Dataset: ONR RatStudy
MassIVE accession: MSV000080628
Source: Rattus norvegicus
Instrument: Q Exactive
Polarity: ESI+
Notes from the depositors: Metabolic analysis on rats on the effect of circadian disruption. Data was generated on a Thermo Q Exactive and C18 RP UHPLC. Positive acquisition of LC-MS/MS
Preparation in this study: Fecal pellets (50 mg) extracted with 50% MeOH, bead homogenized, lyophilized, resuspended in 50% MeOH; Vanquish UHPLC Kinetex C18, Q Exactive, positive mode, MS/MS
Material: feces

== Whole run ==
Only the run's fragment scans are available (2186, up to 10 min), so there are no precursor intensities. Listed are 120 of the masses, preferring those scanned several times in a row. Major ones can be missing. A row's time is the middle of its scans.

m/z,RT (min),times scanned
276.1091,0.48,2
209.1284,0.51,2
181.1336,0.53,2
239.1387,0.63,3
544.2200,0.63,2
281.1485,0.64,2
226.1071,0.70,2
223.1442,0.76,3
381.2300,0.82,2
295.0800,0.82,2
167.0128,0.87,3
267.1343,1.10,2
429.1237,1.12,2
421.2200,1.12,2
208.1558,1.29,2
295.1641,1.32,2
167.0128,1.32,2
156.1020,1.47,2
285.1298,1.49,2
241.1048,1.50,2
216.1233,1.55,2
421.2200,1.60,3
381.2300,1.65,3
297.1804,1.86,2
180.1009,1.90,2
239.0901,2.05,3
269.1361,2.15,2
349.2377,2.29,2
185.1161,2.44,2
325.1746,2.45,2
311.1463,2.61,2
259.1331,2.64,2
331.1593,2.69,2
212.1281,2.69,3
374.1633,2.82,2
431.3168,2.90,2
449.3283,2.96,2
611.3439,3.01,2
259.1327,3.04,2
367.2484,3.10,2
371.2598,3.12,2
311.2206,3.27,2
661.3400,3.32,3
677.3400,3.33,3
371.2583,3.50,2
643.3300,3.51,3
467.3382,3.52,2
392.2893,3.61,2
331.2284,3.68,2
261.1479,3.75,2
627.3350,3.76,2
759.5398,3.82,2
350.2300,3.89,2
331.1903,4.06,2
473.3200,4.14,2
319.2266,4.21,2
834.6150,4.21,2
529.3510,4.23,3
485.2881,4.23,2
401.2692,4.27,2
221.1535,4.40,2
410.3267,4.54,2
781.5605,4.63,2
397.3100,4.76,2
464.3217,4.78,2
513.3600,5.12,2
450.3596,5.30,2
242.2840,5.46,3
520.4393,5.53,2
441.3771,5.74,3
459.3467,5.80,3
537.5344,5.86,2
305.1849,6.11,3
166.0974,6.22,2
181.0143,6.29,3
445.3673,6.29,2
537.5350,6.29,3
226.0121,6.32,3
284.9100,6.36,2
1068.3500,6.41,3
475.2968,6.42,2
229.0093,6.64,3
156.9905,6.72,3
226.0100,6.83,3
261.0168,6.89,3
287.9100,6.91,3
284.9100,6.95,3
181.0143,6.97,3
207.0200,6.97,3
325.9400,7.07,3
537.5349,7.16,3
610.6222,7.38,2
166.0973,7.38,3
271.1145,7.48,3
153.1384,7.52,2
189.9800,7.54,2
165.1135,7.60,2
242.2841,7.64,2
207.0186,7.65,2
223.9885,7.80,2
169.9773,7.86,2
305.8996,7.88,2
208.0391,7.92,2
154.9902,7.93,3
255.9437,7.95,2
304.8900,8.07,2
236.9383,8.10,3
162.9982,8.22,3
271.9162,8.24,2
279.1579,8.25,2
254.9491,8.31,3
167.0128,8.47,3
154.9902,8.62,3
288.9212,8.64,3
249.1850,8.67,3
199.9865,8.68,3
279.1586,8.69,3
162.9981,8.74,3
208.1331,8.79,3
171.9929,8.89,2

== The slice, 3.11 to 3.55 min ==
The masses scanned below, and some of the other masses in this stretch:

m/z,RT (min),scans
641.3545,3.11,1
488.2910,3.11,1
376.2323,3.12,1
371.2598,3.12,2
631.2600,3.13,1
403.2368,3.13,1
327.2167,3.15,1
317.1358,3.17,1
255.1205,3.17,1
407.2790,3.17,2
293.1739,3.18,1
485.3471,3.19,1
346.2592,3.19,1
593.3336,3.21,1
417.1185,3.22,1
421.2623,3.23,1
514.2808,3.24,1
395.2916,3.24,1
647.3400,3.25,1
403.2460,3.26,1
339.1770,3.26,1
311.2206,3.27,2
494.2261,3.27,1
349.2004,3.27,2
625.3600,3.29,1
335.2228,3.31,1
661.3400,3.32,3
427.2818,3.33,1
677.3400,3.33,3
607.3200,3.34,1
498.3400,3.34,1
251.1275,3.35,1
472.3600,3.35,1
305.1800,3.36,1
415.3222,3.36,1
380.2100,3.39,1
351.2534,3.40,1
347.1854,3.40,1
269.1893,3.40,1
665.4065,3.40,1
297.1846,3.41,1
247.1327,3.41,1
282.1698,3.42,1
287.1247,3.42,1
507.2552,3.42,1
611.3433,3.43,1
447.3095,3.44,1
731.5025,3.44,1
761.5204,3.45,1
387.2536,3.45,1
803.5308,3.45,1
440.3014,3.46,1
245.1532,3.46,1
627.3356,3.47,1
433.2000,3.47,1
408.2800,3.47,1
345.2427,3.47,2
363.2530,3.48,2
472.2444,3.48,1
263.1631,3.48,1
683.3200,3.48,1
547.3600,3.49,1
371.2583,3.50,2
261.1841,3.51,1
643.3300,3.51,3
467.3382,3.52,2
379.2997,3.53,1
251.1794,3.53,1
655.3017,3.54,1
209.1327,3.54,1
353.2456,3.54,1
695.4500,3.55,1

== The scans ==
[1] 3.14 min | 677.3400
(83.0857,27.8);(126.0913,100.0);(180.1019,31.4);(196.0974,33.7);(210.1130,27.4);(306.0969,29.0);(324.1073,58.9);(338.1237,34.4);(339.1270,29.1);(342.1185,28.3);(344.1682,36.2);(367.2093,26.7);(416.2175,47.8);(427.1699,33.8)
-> Fragments with one fitting formula: 83.0857 C6H11+.

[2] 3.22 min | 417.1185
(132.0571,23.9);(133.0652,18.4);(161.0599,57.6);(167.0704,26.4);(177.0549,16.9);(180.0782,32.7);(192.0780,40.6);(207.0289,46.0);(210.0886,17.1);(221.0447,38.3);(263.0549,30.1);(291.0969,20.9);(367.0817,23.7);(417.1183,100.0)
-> Likely formula C21H20O9 ([M+H]+, ion C21H21O9+).
Chance of each structure for C21H20O9 [M+H]+: Cleomiscosin C, COc1cc(C2Oc3c(OC)cc4ccc(=O)oc4c3OC2CO)cc(OC)c1O, p=14%; Clemiscosin D, COc1cc(C2Oc3c(c(OC)cc4ccc(=O)oc34)OC2CO)cc(OC)c1O, p=7%; Aleuritin, COc1cc(C2Oc3c(OC)cc4oc(=O)ccc4c3OC2CO)cc(OC)c1O, p=4%; not listed, p=75%
Assigned peaks: 132.0571 = C9H8O+•; 133.0652 = C9H9O+; 161.0599 = C10H9O2+; 167.0704 = C9H11O3+; 177.0549 = C10H9O3+; 180.0782 = C10H12O3+•; 192.0780 = C11H12O3+•; 207.0289 = C10H7O5+; 210.0886 = C11H14O4+•; 221.0447 = C11H9O5+ (loss of C10H12O4); 263.0549 = C13H11O6+ (loss of C8H10O3); 367.0817 = C20H15O7+; 417.1183 = precursor

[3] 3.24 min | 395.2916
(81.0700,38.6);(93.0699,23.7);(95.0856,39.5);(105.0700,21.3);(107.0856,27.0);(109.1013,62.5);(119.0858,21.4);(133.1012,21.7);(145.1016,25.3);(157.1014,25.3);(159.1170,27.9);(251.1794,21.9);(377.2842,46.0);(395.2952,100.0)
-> Tentative composition C27H39O2+. A better scan would help confirm this.
Chance of each structure: Calcipotriol, C=C1C(=CC=C2CCCC3(C)C2CCC3C(C)C=CC(O)C2CC2)CC(O)CC1O as [M+H-H2O]+, p=32%; CC(C=CC(O)C1CC1)C1CCC2C1(C)CCCC21C2CC3=C(CC(O)CC3O)C21 as [M+H-H2O]+, p=6%; CC(C=CC(O)C(C)(C)O)C1CCC2C3=CC=C4CC(O)CC(O)C4(C)C3CCC21C as [M+H-2H2O]+ (in silico), p=4%; C=C1C(=CC=C2CCCC3(C)C2CCC3C(C)C=CCC(C)(O)CO)CC(O)CC1O as [M+H-2H2O]+, p=4%; C=C1C(=CC=C2CCCC3(C)C(C(C)CC=CC(C)(C)O)=CCC23)CC(O)CC1O as [M+H-H2O]+, p=3%; not listed, p=51%
Assigned peaks: 81.0700 = C6H9+; 93.0699 = C7H9+; 95.0856 = C7H11+; 105.0700 = C8H9+; 107.0856 = C8H11+; 109.1013 = C8H13+; 119.0858 = C9H11+; 145.1016 = C11H13+; 157.1014 = C12H13+; 159.1170 = C12H15+; 251.1794 = C19H23+ (loss of C8H16O2); 377.2842 = C27H37O+ (loss of H2O); 395.2952 = precursor

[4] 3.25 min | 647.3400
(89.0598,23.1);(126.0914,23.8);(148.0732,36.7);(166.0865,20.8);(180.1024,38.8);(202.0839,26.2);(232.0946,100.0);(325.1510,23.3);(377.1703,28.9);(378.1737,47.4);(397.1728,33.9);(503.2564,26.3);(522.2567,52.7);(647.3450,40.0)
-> Likely formula C34H48N4O7 ([M+Na]+, ion C34H48N4NaO7+).
Assigned peaks: 126.0914 = C7H12NO+; 148.0732 = C7H11NNaO+; 166.0865 = C9H12NO2+; 180.1024 = C10H14NO2+; 202.0839 = C10H13NNaO2+; 232.0946 = C11H15NNaO3+; 378.1737 = C17H27N2NaO6+•; 647.3450 = precursor

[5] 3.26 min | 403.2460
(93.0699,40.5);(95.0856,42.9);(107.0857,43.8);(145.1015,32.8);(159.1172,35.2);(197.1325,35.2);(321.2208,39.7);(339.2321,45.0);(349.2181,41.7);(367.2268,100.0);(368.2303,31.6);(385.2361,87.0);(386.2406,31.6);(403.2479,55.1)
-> Likely Dehydrocholic acid, CC(CCC(=O)O)C1CCC2C3C(=O)CC4CC(=O)CCC4(C)C3CC(=O)C12C or a close isomer (C24H34O5, [M+H]+). Likely class: Steroids and steroid derivatives.
Chance of each structure for C24H34O5 [M+H]+: Dehydrocholic acid, CC(CCC(=O)O)C1CCC2C3C(=O)CC4CC(=O)CCC4(C)C3CC(=O)C12C, p=17%; CC(CCC(=O)O)C1CCC2C3CC(=O)C4CC(=O)CCC4(C)C3CC(=O)C12C, p=10%; 3,12,15-Trioxo-5beta-cholan-24-oic Acid, CC(CCC(=O)O)C1CC(=O)C2C3CCC4CC(=O)CCC4(C)C3CC(=O)C12C, p=9%; not listed, p=64%
Assigned peaks: 93.0699 = C7H9+; 95.0856 = C7H11+; 107.0857 = C8H11+; 145.1015 = C11H13+; 159.1172 = C12H15+; 197.1325 = C15H17+; 321.2208 = C23H29O+; 339.2321 = C23H31O2+ (loss of CH2O2 + H2O); 349.2181 = C24H29O2+ (loss of 3 H2O); 367.2268 = C24H31O3+ (loss of 2 H2O); 385.2361 = C24H33O4+ (loss of H2O); 403.2479 = precursor

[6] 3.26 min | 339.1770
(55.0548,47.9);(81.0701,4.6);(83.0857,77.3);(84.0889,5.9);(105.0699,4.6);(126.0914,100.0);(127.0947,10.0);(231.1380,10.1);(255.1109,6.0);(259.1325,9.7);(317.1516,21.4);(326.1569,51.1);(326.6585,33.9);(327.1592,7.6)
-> Fragments with one fitting formula: 83.0857 C6H11+, 55.0548 C4H7+.

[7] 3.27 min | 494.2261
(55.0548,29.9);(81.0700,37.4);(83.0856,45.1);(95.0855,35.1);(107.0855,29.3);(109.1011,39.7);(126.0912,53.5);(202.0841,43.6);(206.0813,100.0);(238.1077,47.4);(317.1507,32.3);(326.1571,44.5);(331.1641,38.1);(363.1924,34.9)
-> Fragments with one fitting formula: 109.1011 C8H13+, 107.0855 C8H11+, 95.0855 C7H11+, 83.0856 C6H11+, 81.0700 C6H9+, 55.0548 C4H7+.

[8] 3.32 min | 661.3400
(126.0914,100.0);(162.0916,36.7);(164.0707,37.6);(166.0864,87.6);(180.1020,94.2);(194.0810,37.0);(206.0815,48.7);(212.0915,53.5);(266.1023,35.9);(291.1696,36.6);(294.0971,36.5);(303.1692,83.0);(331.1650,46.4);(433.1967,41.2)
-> Tentative composition C33H49N4O10+.
Assigned peaks: 126.0914 = C7H12NO+; 162.0916 = C10H12NO+; 164.0707 = C9H10NO2+; 166.0864 = C9H12NO2+; 180.1020 = C10H14NO2+; 194.0810 = C10H12NO3+; 206.0815 = C11H12NO3+; 212.0915 = C10H14NO4+; 266.1023 = C13H16NO5+; 291.1696 = C16H23N2O3+; 294.0971 = C14H16NO6+; 303.1692 = C17H23N2O3+; 331.1650 = C18H23N2O4+; 433.1967 = C22H29N2O7+

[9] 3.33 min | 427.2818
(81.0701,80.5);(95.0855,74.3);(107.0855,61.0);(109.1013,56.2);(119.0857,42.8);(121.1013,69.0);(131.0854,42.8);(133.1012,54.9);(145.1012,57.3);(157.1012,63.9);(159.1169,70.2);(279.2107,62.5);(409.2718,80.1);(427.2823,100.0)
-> Tentative composition C27H39O4+.
Assigned peaks: 81.0701 = C6H9+; 95.0855 = C7H11+; 107.0855 = C8H11+; 109.1013 = C8H13+; 119.0857 = C9H11+; 131.0854 = C10H11+; 145.1012 = C11H13+; 157.1012 = C12H13+; 159.1169 = C12H15+; 279.2107 = C21H27+ (loss of C6H12O4); 409.2718 = C27H37O3+ (loss of H2O); 427.2823 = precursor

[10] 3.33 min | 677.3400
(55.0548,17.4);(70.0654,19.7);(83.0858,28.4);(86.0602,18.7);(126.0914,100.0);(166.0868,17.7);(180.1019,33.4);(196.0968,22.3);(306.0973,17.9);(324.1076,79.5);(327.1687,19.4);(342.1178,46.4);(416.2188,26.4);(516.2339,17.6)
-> Fragments with one fitting formula: 86.0602 C4H8NO+, 83.0858 C6H11+, 70.0654 C4H8N+, 55.0548 C4H7+.

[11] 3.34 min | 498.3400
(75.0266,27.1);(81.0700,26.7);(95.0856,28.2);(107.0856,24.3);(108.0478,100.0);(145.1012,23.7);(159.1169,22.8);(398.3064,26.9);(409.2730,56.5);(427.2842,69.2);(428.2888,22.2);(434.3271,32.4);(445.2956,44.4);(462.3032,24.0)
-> Tentative composition C27H48NO7+. A better scan would help confirm this.
Assigned peaks: 81.0700 = C6H9+; 95.0856 = C7H11+; 107.0856 = C8H11+; 145.1012 = C11H13+; 159.1169 = C12H15+; 398.3064 = C26H40NO2+; 409.2730 = C27H37O3+; 427.2842 = C27H39O4+; 434.3271 = C26H44NO4+ (loss of CH2O2 + H2O); 445.2956 = C27H41O5+ (loss of 2 H2O + NH3)

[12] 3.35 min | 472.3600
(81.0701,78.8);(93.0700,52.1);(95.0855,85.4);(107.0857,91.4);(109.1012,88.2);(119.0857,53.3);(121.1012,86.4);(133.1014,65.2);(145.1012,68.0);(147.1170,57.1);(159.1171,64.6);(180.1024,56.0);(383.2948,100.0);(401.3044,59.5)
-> Tentative composition C26H50NO6+.
Assigned peaks: 81.0701 = C6H9+; 93.0700 = C7H9+; 95.0855 = C7H11+; 107.0857 = C8H11+; 109.1012 = C8H13+; 119.0857 = C9H11+; 145.1012 = C11H13+; 147.1170 = C11H15+; 159.1171 = C12H15+; 180.1024 = C10H14NO2+; 383.2948 = C26H39O2+; 401.3044 = C26H41O3+

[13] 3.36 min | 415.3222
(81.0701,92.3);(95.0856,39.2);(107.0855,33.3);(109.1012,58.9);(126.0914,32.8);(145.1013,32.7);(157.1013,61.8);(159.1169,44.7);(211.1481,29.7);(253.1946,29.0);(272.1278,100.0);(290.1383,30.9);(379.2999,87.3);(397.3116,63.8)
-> The ion is C27H43O3+.
Assigned peaks: 81.0701 = C6H9+; 95.0856 = C7H11+; 107.0855 = C8H11+; 109.1012 = C8H13+; 145.1013 = C11H13+; 157.1013 = C12H13+; 159.1169 = C12H15+; 211.1481 = C16H19+; 253.1946 = C19H25+ (loss of C8H18O3); 379.2999 = C27H39O+ (loss of 2 H2O); 397.3116 = C27H41O2+ (loss of H2O)

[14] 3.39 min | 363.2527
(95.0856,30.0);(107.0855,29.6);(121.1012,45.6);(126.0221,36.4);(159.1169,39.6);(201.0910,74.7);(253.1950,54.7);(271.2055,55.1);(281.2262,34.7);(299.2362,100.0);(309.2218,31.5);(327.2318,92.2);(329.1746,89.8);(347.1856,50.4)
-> Likely formula C22H34O4 ([M+H]+, ion C22H35O4+).
Chance of each structure for C22H34O4 [M+H]+: CC(C(=O)O)C1CCC2C3CCC4CC(O)CCC4(C)C3C(=O)CC12C, p=20%; CC1CCC2C3CCC(C(C)C(=O)O)C3(C)CC(=O)C23CCCC(C1)O3, p=7%; CC1C(=O)OC2CC3C4CCC5CC(O)C(O)CC5(C)C4CCC3(C)C21, p=6%; not listed, p=67%
Assigned peaks: 95.0856 = C7H11+; 107.0855 = C8H11+; 159.1169 = C12H15+; 253.1950 = C19H25+; 271.2055 = C19H27O+ (loss of C3H8O3); 281.2262 = C21H29+; 299.2362 = C21H31O+ (loss of CH2O2 + H2O); 309.2218 = C22H29O+ (loss of 3 H2O); 327.2318 = C22H31O2+ (loss of 2 H2O)

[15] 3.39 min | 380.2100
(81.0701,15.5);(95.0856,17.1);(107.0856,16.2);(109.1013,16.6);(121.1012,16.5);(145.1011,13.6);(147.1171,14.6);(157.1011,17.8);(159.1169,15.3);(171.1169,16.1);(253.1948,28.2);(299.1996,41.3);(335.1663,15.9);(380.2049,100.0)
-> Fragments with one fitting formula: 171.1169 C13H15+, 159.1169 C12H15+, 157.1011 C12H13+, 147.1171 C11H15+, 145.1011 C11H13+, 109.1013 C8H13+, 107.0856 C8H11+, 95.0856 C7H11+, 81.0701 C6H9+.

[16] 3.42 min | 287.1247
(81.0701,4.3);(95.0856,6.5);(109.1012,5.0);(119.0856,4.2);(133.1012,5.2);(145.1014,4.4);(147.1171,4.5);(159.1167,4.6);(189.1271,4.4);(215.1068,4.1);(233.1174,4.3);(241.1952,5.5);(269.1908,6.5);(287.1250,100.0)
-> Tentative composition C15H20NaO4+.
Assigned peaks: 81.0701 = C6H9+; 95.0856 = C7H11+ (loss of C8H9NaO4); 109.1012 = C8H13+ (loss of C7H7NaO4); 119.0856 = C9H11+ (loss of C6H9NaO4); 145.1014 = C11H13+ (loss of C4H7NaO4); 147.1171 = C11H15+ (loss of C4H5NaO4); 159.1167 = C12H15+ (loss of C3H5NaO4); 189.1271 = C13H17O+ (loss of C2H3NaO3); 215.1068 = C14H15O2+; 233.1174 = C14H17O3+ (loss of CH3NaO); 287.1250 = precursor

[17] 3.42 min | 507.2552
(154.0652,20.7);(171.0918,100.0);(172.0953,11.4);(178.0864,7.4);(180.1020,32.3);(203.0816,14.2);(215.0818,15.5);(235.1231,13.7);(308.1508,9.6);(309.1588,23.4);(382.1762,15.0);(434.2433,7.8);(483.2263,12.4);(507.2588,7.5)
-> Tentative composition C28H35N4O5+.
Assigned peaks: 154.0652 = C11H8N+; 171.0918 = C11H11N2+; 178.0864 = C10H12NO2+; 180.1020 = C10H14NO2+; 203.0816 = C11H11N2O2+; 215.0818 = C12H11N2O2+; 235.1231 = C16H15N2+; 308.1508 = C16H22NO5+ (loss of C12H13N3); 309.1588 = C19H21N2O2+ (loss of C9H14N2O3); 382.1762 = C21H24N3O4+ (loss of C7H11NO); 434.2433 = C26H32N3O3+ (loss of C2H3NO2); 507.2588 = precursor

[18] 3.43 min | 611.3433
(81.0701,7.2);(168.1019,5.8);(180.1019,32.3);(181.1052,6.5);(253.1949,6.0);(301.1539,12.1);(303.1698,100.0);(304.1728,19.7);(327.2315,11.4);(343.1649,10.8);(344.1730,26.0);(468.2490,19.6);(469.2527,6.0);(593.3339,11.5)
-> Likely formula C33H46N4O7 ([M+H]+, ion C33H47N4O7+).
Assigned peaks: 81.0701 = C6H9+; 168.1019 = C9H14NO2+; 180.1019 = C10H14NO2+; 253.1949 = C19H25+; 301.1539 = C17H21N2O3+; 303.1698 = C17H23N2O3+; 327.2315 = C22H31O2+; 343.1649 = C19H23N2O4+; 344.1730 = C19H24N2O4+•; 468.2490 = C26H34N3O5+ (loss of C7H13NO2); 593.3339 = C33H45N4O6+ (loss of H2O)

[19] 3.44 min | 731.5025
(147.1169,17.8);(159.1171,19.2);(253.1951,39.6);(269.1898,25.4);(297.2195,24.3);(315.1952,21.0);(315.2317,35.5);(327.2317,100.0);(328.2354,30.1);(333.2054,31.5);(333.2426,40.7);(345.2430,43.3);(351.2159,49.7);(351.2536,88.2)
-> Fragments with one fitting formula: 159.1171 C12H15+, 147.1169 C11H15+.

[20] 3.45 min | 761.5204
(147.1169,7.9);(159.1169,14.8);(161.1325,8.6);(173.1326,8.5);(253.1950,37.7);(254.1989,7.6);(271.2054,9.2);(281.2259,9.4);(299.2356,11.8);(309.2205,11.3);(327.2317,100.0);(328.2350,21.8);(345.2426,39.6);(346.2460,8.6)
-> Tentative composition C44H73O10+.
Assigned peaks: 147.1169 = C11H15+; 159.1169 = C12H15+; 161.1325 = C12H17+; 173.1326 = C13H17+; 253.1950 = C19H25+; 271.2054 = C19H27O+; 281.2259 = C21H29+; 299.2356 = C21H31O+; 309.2205 = C22H29O+; 327.2317 = C22H31O2+; 345.2426 = C22H33O3+

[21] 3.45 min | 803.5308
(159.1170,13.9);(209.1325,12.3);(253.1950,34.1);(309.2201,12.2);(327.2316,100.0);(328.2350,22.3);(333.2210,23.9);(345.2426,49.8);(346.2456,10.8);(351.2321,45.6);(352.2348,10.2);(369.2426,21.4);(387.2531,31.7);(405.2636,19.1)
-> Fragments with one fitting formula: 159.1170 C12H15+.

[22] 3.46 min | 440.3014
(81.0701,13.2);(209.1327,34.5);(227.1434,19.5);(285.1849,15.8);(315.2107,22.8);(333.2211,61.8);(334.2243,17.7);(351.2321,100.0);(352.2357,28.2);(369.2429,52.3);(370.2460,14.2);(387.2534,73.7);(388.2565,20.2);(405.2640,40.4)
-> Likely formula C24H38O6 ([M+NH4]+, ion C24H42NO6+).
Chance of each structure for C24H38O6 [M+NH4]+: CC(CCC(=O)O)C1CCC2C3C(=O)C(O)C4CC(O)CCC4(C)C3CC(O)C12C, p=15%; CC(CCC(=O)O)C1CCC2C3C(O)CC4CC(O)CCC4(C)C3C(=O)C(O)C12C, p=11%; CC(CCC(=O)O)C1CCC2C3C(O)CC4CC(=O)C(O)CC4(C)C3CC(O)C12C, p=5%; not listed, p=69%
Assigned peaks: 81.0701 = C6H9+; 209.1327 = C16H17+; 227.1434 = C16H19O+; 351.2321 = C24H31O2+; 369.2429 = C24H33O3+; 387.2534 = C24H35O4+ (loss of 2 H2O + NH3); 405.2640 = C24H37O5+ (loss of H2O + NH3)

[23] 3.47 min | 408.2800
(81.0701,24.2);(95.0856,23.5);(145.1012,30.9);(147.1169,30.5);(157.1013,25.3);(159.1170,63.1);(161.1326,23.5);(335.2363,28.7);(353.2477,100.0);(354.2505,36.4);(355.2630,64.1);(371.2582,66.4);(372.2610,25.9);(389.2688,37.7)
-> [M+H]+ of C24H38O5; a weak lead is CC(CCC(=O)O)C1CCC2C3C(=O)C(O)C4CC(O)CCC4(C)C3CCC12C or something close to it. The selected precursor is its M+1 isotope peak.

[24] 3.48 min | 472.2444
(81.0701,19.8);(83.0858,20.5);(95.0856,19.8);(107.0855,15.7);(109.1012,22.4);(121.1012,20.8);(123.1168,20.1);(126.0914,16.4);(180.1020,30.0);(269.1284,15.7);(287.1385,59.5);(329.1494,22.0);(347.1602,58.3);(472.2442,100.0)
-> Tentative composition C25H34N3O6+.
Assigned peaks: 81.0701 = C6H9+; 83.0858 = C6H11+; 95.0856 = C7H11+; 107.0855 = C8H11+; 109.1012 = C8H13+; 123.1168 = C9H15+; 126.0914 = C7H12NO+; 180.1020 = C10H14NO2+; 269.1284 = C16H17N2O2+; 287.1385 = C16H19N2O3+ (loss of C9H15NO3); 329.1494 = C18H21N2O4+ (loss of C7H13NO2); 347.1602 = C18H23N2O5+ (loss of C7H11NO); 472.2442 = precursor

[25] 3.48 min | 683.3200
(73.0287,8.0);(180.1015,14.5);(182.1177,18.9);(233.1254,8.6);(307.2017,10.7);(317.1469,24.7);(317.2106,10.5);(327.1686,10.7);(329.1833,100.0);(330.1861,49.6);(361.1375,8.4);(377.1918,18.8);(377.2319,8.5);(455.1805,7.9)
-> Fragments with one fitting formula: 73.0287 C3H5O2+.

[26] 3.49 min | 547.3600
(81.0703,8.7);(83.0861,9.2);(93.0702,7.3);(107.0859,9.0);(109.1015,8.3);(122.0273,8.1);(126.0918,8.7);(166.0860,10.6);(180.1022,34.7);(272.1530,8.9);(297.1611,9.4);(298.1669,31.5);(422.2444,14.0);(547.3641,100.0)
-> Tentative composition C30H52NaO7+. A better scan would help confirm this.

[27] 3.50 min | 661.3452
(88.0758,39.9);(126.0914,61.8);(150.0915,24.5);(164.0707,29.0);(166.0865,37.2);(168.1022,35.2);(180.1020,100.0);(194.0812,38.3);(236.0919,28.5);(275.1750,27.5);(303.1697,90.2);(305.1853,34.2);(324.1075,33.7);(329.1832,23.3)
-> Tentative composition C33H49N4O10+. A better scan would help confirm this.
Assigned peaks: 88.0758 = C4H10NO+; 126.0914 = C7H12NO+; 150.0915 = C9H12NO+; 164.0707 = C9H10NO2+; 166.0865 = C9H12NO2+; 168.1022 = C9H14NO2+; 180.1020 = C10H14NO2+; 194.0812 = C10H12NO3+; 236.0919 = C12H14NO4+; 275.1750 = C16H23N2O2+; 303.1697 = C17H23N2O3+; 305.1853 = C17H25N2O3+; 324.1075 = C15H18NO7+; 329.1832 = C14H25N4O5+

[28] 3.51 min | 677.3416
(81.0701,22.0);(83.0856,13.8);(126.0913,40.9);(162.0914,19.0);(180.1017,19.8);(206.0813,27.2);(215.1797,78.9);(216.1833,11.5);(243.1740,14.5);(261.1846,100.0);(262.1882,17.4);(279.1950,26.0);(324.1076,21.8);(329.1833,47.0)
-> Fragments with one fitting formula: 83.0856 C6H11+, 81.0701 C6H9+.

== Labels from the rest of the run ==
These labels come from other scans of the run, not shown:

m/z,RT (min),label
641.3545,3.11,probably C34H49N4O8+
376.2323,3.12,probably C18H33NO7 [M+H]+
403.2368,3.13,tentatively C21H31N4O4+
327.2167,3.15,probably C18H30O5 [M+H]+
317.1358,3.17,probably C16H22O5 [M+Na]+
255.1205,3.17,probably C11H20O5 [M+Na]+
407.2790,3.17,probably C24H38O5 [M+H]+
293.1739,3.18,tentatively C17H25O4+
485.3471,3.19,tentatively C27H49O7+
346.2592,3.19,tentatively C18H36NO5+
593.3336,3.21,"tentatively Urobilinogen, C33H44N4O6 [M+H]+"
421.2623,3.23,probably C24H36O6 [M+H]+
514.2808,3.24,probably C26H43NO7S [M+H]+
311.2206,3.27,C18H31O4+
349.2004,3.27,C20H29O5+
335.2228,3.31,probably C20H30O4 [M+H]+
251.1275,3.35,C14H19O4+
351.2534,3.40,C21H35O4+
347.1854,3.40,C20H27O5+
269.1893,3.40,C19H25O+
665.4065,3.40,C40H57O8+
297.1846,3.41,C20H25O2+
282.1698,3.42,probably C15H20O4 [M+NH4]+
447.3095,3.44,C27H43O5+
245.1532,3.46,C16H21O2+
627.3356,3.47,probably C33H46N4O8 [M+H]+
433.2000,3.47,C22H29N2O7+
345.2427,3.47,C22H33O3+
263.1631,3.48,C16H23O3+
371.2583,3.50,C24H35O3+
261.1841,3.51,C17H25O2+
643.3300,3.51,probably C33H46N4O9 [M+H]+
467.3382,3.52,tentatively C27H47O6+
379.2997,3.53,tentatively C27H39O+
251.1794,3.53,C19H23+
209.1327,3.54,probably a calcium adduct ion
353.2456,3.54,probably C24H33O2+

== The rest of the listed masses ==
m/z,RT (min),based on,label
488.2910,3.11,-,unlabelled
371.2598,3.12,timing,probably [M+H-2H2O]+ of the molecule that gives 407.2790 (C24H38O5)
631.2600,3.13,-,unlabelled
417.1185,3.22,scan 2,probably C21H20O9 [M+H]+
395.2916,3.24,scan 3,tentatively C27H39O2+
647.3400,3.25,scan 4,probably C34H48N4O7 [M+Na]+
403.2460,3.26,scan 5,"likely Dehydrocholic acid or an isomer, C24H34O5 [M+H]+"
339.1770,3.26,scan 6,unlabelled
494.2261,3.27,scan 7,unlabelled
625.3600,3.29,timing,probably [M+H]+ of the molecule that gives 647.3400 (C34H48N4O7)
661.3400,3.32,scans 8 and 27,tentatively C33H49N4O10+
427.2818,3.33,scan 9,tentatively C27H39O4+
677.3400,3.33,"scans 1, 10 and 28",unlabelled
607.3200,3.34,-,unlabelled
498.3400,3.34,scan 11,tentatively C27H48NO7+
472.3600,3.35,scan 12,tentatively C26H50NO6+
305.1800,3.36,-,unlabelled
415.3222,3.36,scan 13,C27H43O3+
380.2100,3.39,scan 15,unlabelled
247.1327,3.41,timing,probably [M+H-H2O]+ of the molecule that gives 282.1698 (C15H20O4)
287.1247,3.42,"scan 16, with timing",probably [M+Na]+ of the molecule that gives 282.1698 (C15H20O4)
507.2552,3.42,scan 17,tentatively C28H35N4O5+
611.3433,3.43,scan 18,probably C33H46N4O7 [M+H]+
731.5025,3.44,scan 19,unlabelled
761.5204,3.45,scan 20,tentatively C44H73O10+
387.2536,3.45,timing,probably [M+H-2H2O]+ of the molecule that gives 440.3014 (C24H38O6)
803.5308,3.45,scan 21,unlabelled
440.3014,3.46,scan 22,probably C24H38O6 [M+NH4]+
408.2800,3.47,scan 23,perhaps an isotope peak of C24H39O5+
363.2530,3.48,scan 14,probably C22H34O4 [M+H]+
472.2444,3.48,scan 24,tentatively C25H34N3O6+
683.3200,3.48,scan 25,unlabelled
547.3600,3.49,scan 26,tentatively C30H52NaO7+
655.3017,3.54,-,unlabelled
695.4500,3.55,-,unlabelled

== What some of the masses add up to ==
- At 3.17 min, 2 masses probably come from one molecule, C24H38O5: 407.2790 [M+H]+ and 371.2598 [M+H-2H2O]+.
- At 3.25 min, 2 masses probably come from one molecule, C34H48N4O7: 647.3400 [M+Na]+ and 625.3600 [M+H]+.
- At 3.42 min, 3 masses probably come from one molecule, C15H20O4: 282.1698 [M+NH4]+, 287.1247 [M+Na]+ and 247.1327 [M+H-H2O]+.
- At 3.46 min, 2 masses probably come from one molecule, C24H38O6: 440.3014 [M+NH4]+ and 387.2536 [M+H-2H2O]+.